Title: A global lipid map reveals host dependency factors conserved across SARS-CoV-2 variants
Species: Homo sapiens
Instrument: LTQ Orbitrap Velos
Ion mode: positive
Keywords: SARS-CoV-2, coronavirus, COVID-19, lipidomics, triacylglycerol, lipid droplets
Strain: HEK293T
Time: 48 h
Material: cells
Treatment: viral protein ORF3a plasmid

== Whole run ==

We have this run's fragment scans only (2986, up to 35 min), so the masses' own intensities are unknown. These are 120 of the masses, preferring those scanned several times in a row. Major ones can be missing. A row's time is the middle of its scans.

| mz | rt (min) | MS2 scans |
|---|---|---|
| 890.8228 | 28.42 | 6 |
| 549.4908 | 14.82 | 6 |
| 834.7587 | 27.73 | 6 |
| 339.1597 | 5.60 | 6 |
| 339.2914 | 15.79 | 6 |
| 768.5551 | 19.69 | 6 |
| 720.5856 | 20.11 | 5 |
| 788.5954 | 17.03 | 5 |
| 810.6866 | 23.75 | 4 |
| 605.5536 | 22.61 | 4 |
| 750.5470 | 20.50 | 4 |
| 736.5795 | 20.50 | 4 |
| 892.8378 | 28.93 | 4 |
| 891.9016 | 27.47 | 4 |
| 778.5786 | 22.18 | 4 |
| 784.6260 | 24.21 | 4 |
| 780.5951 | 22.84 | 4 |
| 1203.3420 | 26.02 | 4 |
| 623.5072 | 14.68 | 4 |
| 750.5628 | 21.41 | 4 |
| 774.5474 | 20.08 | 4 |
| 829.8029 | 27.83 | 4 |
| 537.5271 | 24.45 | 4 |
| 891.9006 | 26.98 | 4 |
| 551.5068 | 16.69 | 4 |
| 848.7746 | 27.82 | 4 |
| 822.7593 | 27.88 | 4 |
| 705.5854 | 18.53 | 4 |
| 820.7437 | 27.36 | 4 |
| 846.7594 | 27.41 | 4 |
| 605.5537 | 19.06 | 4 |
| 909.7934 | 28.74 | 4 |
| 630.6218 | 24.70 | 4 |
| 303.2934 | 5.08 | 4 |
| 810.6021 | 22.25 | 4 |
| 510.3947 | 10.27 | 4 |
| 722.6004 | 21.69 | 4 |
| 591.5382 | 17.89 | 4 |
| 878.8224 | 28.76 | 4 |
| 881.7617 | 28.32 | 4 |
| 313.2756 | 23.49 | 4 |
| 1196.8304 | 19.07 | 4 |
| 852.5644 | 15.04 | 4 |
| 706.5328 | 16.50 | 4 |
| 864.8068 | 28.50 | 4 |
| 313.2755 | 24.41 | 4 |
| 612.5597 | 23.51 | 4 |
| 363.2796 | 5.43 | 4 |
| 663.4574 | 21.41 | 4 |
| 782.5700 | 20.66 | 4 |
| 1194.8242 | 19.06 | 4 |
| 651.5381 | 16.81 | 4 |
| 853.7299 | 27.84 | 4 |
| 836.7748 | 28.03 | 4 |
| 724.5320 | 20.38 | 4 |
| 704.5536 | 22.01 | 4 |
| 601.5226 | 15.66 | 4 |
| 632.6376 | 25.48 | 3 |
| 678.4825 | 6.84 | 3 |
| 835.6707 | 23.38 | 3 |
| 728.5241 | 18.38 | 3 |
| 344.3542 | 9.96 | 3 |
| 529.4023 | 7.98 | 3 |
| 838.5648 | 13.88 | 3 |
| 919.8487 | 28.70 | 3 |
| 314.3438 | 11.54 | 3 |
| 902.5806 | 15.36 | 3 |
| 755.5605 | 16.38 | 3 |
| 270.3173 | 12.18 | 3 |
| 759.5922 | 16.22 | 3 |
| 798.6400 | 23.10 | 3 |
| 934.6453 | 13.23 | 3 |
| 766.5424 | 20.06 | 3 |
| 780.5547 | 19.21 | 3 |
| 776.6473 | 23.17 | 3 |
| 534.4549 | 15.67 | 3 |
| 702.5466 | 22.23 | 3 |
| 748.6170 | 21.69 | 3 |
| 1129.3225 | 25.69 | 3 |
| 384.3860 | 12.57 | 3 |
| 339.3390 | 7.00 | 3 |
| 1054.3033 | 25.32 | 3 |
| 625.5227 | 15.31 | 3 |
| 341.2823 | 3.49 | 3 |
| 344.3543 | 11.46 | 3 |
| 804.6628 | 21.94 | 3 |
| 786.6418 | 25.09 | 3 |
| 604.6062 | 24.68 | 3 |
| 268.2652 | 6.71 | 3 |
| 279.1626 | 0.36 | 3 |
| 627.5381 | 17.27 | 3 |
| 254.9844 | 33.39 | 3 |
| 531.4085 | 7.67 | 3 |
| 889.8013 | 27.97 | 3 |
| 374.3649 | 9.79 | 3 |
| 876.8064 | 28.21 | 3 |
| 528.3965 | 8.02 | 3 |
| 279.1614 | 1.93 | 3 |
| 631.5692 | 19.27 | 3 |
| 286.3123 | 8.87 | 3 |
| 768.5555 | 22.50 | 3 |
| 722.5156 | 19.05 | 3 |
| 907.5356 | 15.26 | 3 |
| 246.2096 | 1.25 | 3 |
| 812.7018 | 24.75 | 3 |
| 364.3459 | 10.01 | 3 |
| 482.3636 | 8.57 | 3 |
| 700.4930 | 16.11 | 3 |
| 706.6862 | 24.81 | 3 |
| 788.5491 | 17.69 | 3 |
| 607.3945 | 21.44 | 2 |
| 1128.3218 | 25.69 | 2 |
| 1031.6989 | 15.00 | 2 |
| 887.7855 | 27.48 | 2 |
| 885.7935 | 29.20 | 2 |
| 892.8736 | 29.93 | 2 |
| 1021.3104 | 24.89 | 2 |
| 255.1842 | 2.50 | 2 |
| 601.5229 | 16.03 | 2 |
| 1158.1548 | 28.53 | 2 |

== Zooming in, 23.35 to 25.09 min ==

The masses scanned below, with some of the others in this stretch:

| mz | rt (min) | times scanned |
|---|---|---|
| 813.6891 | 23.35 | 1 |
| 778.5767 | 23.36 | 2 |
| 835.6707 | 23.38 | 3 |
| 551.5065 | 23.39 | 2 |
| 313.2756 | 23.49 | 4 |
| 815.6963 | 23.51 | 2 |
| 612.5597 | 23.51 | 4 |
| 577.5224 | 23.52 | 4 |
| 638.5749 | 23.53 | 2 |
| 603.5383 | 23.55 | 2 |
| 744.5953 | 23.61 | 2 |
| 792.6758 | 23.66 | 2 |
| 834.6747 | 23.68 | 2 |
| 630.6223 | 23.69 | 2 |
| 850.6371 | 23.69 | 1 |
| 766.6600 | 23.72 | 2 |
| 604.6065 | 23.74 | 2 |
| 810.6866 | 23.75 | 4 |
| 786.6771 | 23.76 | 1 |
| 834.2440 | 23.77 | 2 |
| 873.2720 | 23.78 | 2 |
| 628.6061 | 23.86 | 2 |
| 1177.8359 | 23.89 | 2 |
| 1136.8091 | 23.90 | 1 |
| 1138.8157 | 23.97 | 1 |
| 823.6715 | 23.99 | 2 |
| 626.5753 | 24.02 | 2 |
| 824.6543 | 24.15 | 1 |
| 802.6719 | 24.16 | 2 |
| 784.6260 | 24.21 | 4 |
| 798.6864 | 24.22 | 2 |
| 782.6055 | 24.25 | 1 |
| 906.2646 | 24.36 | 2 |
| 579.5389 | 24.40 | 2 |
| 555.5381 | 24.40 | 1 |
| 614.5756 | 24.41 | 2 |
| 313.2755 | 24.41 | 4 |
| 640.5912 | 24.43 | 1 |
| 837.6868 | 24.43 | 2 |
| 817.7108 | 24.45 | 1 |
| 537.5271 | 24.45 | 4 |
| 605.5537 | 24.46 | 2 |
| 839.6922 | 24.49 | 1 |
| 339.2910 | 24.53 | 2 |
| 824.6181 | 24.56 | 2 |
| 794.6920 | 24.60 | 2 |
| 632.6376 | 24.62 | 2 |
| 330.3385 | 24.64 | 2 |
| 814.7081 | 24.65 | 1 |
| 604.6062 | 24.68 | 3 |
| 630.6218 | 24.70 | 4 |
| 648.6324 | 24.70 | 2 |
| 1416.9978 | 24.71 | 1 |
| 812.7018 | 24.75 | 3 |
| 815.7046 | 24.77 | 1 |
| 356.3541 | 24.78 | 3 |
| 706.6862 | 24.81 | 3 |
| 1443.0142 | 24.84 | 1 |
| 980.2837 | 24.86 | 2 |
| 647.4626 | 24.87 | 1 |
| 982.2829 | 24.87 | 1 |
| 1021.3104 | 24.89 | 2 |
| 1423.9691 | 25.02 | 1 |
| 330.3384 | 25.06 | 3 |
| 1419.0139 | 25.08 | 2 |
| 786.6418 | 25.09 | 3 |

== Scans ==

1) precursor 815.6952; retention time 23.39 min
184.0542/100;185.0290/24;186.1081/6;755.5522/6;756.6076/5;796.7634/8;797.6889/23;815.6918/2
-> A weak lead: SM 42:2;O2, C47H93N2O6P, [M+H]+. What was isolated is the M+2 isotope of that ion.

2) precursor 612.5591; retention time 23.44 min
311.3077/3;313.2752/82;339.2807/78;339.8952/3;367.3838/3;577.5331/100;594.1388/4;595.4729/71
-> Ion formula C37H74NO5+; adduct and structure open. Much of the strong signal is not assigned to this ion.

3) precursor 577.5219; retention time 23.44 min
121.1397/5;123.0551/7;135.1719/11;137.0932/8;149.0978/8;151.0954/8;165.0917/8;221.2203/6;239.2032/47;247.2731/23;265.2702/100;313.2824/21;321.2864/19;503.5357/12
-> Best ion formula, uncertain: C37H69O4+. Much of the strong signal is not assigned to this ion.

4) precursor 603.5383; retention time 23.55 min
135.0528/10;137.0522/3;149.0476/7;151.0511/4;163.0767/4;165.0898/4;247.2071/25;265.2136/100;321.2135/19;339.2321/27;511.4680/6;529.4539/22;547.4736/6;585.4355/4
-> Best ion formula, uncertain: C39H71O4+.

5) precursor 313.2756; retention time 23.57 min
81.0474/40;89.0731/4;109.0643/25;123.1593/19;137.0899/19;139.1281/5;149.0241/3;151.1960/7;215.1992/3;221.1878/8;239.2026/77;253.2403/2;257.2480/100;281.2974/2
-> Ion formula C19H37O3+; adduct and structure open.

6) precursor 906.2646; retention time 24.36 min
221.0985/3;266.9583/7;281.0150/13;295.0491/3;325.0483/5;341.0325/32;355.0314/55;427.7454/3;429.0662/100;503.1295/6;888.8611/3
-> Likely siloxane background ion. This scan alone may not settle the call.

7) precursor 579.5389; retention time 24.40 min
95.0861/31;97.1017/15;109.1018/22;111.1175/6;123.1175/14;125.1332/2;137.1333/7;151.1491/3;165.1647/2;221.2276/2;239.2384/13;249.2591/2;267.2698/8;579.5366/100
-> Best ion formula, uncertain: C37H71O4+.
Fragment ions: 95.0861 = C7H11+; 97.1017 = C7H13+; 109.1018 = C8H13+; 111.1175 = C8H15+; 123.1175 = C9H15+; 125.1332 = C9H17+; 137.1333 = C10H17+; 151.1491 = C11H19+; 165.1647 = C12H21+; 221.2276 = C16H29+; 239.2384 = C16H31O+; 249.2591 = C18H33+; 267.2698 = C18H35O+; 579.5366 = C37H71O4+ (precursor)

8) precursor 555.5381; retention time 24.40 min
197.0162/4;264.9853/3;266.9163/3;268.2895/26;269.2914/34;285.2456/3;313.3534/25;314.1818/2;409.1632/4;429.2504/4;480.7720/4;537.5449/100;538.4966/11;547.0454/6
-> Best ion formula, uncertain: C35H71O4+. Another ion of the same compound would help confirm this. Much of the strong signal is not assigned to this ion.

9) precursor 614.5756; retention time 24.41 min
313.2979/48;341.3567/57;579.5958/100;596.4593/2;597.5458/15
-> Best ion formula, uncertain: C37H76NO5+. This scan alone may not settle the call. Much of the strong signal is not assigned to this ion.

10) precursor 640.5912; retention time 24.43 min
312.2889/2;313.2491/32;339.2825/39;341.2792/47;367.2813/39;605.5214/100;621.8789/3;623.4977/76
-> Best ion formula, uncertain: C39H78NO5+. Much of the strong signal is not assigned to this ion.

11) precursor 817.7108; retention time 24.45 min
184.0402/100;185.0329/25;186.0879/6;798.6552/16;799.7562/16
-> Best ion formula, uncertain: C47H96N2O6P+. What was isolated is the M+2 isotope of that ion.

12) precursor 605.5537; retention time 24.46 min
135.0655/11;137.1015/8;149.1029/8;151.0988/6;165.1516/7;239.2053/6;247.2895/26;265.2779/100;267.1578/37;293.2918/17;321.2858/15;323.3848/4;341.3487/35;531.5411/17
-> Best ion formula, uncertain: C39H73O4+. This scan alone may not settle the call. Much of the strong signal is not assigned to this ion.

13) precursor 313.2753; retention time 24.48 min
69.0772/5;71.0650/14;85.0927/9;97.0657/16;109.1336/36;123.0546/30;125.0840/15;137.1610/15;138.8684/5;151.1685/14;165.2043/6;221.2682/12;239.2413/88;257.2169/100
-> Ion formula C19H37O3+; adduct and structure open. This scan alone may not settle the call. Much of the strong signal is not assigned to this ion.

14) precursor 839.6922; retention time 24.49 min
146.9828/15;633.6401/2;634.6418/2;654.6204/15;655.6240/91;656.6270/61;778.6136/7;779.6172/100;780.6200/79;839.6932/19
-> Best ion formula, uncertain: C47H95N2NaO6P+. What was isolated is the M+2 isotope of that ion.

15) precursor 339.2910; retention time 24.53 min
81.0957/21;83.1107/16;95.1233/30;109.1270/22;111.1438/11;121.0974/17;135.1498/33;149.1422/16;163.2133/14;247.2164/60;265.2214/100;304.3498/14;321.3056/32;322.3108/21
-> Ion formula C21H39O3+; adduct and structure open. This scan alone may not settle the call. Much of the strong signal is not assigned to this ion.

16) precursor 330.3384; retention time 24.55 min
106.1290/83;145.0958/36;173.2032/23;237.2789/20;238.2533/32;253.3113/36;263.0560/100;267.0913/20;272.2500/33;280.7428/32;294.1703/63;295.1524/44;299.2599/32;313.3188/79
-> Best ion formula, uncertain: C20H44NO2+. Much of the strong signal is not assigned to this ion.

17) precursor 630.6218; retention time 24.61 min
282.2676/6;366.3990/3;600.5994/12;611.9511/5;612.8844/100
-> Likely inorganic or metal-containing ion.

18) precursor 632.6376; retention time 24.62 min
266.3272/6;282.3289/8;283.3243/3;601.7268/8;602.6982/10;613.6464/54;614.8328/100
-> Likely inorganic or metal-containing ion.

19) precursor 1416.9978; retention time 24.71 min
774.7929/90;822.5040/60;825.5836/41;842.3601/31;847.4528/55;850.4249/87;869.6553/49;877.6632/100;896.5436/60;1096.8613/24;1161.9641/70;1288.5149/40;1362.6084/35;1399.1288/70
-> Best ion formula, uncertain: C77H144NO17P2+. This scan alone may not settle the call. Much of the strong signal is not assigned to this ion.

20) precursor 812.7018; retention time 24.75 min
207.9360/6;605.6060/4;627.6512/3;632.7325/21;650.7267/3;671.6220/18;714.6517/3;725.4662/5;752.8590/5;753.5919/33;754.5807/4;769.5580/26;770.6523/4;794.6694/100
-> A weak lead: HexCer 42:0;O3, C48H95NO9, [M+H-H2O]+.
Fragment ions: 671.6220 = C41H83O6+; 794.6694 = C48H90O8+•

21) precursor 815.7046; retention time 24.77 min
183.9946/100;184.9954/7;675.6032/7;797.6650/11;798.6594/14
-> Best ion formula, uncertain: C47H96N2O6P+. This scan alone may not settle the call.

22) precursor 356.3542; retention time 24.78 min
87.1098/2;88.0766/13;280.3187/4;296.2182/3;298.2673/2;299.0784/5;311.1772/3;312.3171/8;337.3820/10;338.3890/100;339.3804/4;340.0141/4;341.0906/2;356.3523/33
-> Best ion formula, uncertain: C22H46NO2+. Much of the strong signal is not assigned to this ion.

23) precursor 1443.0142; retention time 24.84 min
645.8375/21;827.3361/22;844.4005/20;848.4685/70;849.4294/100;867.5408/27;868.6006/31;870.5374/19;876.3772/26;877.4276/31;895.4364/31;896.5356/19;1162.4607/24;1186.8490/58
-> Best ion formula, uncertain: C79H146NO17P2+. Much of the strong signal is not assigned to this ion.

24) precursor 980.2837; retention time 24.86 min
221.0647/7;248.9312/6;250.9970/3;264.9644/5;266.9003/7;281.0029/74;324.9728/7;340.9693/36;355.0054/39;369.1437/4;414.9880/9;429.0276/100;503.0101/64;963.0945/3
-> Likely siloxane background ion. This scan alone may not settle the call.

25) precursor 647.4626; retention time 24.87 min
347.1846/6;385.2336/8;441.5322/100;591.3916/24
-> Best ion formula, uncertain: C42H64O3P+. Much of the strong signal is not assigned to this ion.

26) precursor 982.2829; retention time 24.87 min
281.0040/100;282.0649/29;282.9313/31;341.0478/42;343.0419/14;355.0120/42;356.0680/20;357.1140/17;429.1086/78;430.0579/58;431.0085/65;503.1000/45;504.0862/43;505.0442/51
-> Likely siloxane background ion. This scan alone may not settle the call.

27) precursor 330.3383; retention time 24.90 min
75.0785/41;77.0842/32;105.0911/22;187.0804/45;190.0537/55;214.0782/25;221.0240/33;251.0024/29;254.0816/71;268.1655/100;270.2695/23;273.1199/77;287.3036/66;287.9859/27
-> Ion formula C20H44NO2+; adduct and structure open. Much of the strong signal is not assigned to this ion.

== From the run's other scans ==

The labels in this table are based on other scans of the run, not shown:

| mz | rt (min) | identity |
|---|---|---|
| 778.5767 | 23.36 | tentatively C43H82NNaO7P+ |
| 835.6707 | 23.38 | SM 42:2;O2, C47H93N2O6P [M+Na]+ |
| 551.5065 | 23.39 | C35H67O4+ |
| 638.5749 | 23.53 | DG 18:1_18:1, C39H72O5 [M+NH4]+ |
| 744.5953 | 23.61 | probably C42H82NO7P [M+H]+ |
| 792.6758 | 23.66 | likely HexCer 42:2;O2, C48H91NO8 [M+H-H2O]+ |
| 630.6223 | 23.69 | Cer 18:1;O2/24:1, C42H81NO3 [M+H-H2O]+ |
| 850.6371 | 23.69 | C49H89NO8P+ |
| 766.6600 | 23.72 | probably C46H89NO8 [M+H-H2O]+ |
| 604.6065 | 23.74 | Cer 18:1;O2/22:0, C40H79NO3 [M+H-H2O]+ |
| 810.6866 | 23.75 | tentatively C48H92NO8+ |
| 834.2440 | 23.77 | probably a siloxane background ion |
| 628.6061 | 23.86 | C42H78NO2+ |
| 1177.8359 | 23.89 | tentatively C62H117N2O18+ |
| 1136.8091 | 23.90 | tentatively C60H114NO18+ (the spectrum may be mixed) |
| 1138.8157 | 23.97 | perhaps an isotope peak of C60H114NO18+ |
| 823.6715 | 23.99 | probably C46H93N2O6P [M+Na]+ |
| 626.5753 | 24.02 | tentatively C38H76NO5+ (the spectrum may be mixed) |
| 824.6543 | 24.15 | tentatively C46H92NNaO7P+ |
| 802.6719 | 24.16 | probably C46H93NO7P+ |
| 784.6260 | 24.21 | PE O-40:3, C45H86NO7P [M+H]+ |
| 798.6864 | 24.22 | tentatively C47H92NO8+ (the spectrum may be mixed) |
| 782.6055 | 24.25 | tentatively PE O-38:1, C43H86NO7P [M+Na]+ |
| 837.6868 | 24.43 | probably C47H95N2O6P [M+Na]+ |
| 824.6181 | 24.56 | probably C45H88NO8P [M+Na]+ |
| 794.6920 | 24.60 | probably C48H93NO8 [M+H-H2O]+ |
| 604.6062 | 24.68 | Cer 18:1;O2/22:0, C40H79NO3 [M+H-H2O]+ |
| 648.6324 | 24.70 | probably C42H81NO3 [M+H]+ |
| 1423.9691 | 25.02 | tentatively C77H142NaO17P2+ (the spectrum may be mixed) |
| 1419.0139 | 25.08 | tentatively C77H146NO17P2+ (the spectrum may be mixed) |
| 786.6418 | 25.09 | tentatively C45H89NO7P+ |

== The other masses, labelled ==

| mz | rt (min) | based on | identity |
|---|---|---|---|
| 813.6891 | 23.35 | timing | probably [M+H]+ of the molecule that gives 835.6707 (SM 42:2;O2) |
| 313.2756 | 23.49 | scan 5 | probably C19H37O3+ |
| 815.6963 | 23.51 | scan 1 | perhaps an isotope peak of C47H94N2O6P+ |
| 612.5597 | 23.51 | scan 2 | probably C37H74NO5+ (the spectrum may be mixed) |
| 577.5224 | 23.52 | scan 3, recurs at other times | tentatively C37H69O4+ (the spectrum may be mixed) (perhaps background, or a peak's tail) |
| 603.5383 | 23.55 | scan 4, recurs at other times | tentatively C39H71O4+ (perhaps background, or a peak's tail) |
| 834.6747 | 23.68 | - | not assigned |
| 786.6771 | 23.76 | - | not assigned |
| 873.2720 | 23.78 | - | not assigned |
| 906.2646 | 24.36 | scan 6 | probably a siloxane background ion |
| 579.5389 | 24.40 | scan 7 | tentatively C37H71O4+ |
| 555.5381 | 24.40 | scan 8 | tentatively C35H71O4+ (the spectrum may be mixed) |
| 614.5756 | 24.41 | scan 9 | tentatively C37H76NO5+ (the spectrum may be mixed) |
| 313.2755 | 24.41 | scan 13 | probably C19H37O3+ (the spectrum may be mixed) |
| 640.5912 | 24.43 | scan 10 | tentatively C39H78NO5+ (the spectrum may be mixed) |
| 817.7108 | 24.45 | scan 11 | perhaps an isotope peak of C47H96N2O6P+ |
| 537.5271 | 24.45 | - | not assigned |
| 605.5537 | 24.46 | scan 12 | tentatively C39H73O4+ (the spectrum may be mixed) |
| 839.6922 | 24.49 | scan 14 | perhaps an isotope peak of C47H95N2NaO6P+ |
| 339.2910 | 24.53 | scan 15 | probably C21H39O3+ (the spectrum may be mixed) |
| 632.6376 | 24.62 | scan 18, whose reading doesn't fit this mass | not assigned |
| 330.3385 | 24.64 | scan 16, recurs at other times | tentatively C20H44NO2+ (the spectrum may be mixed) (perhaps background, or a peak's tail) |
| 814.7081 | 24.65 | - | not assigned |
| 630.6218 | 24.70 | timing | probably [M+H-H2O]+ of the molecule that gives 648.6324 (C42H81NO3) |
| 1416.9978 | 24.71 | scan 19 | tentatively C77H144NO17P2+ (the spectrum may be mixed) |
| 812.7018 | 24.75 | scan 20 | tentatively HexCer 42:0;O3, C48H95NO9 [M+H-H2O]+ |
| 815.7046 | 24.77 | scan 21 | tentatively C47H96N2O6P+ |
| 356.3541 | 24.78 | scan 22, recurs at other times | tentatively C22H46NO2+ (the spectrum may be mixed) (perhaps background, or a peak's tail) |
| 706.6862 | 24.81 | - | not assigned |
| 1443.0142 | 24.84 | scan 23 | tentatively C79H146NO17P2+ (the spectrum may be mixed) |
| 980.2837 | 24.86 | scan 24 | probably a siloxane background ion |
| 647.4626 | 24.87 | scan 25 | tentatively C42H64O3P+ (the spectrum may be mixed) |
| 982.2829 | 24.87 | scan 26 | probably a siloxane background ion |
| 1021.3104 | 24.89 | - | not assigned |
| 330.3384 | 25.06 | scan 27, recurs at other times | probably C20H44NO2+ (the spectrum may be mixed) (perhaps background, or a peak's tail) |

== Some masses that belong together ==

- At 23.38 min, 2 masses probably come from one molecule, SM 42:2;O2 (C47H93N2O6P): 835.6707 [M+Na]+ and 813.6891 [M+H]+.
- At 24.70 min, 2 masses probably come from one molecule, C42H81NO3: 648.6324 [M+H]+ and 630.6218 [M+H-H2O]+.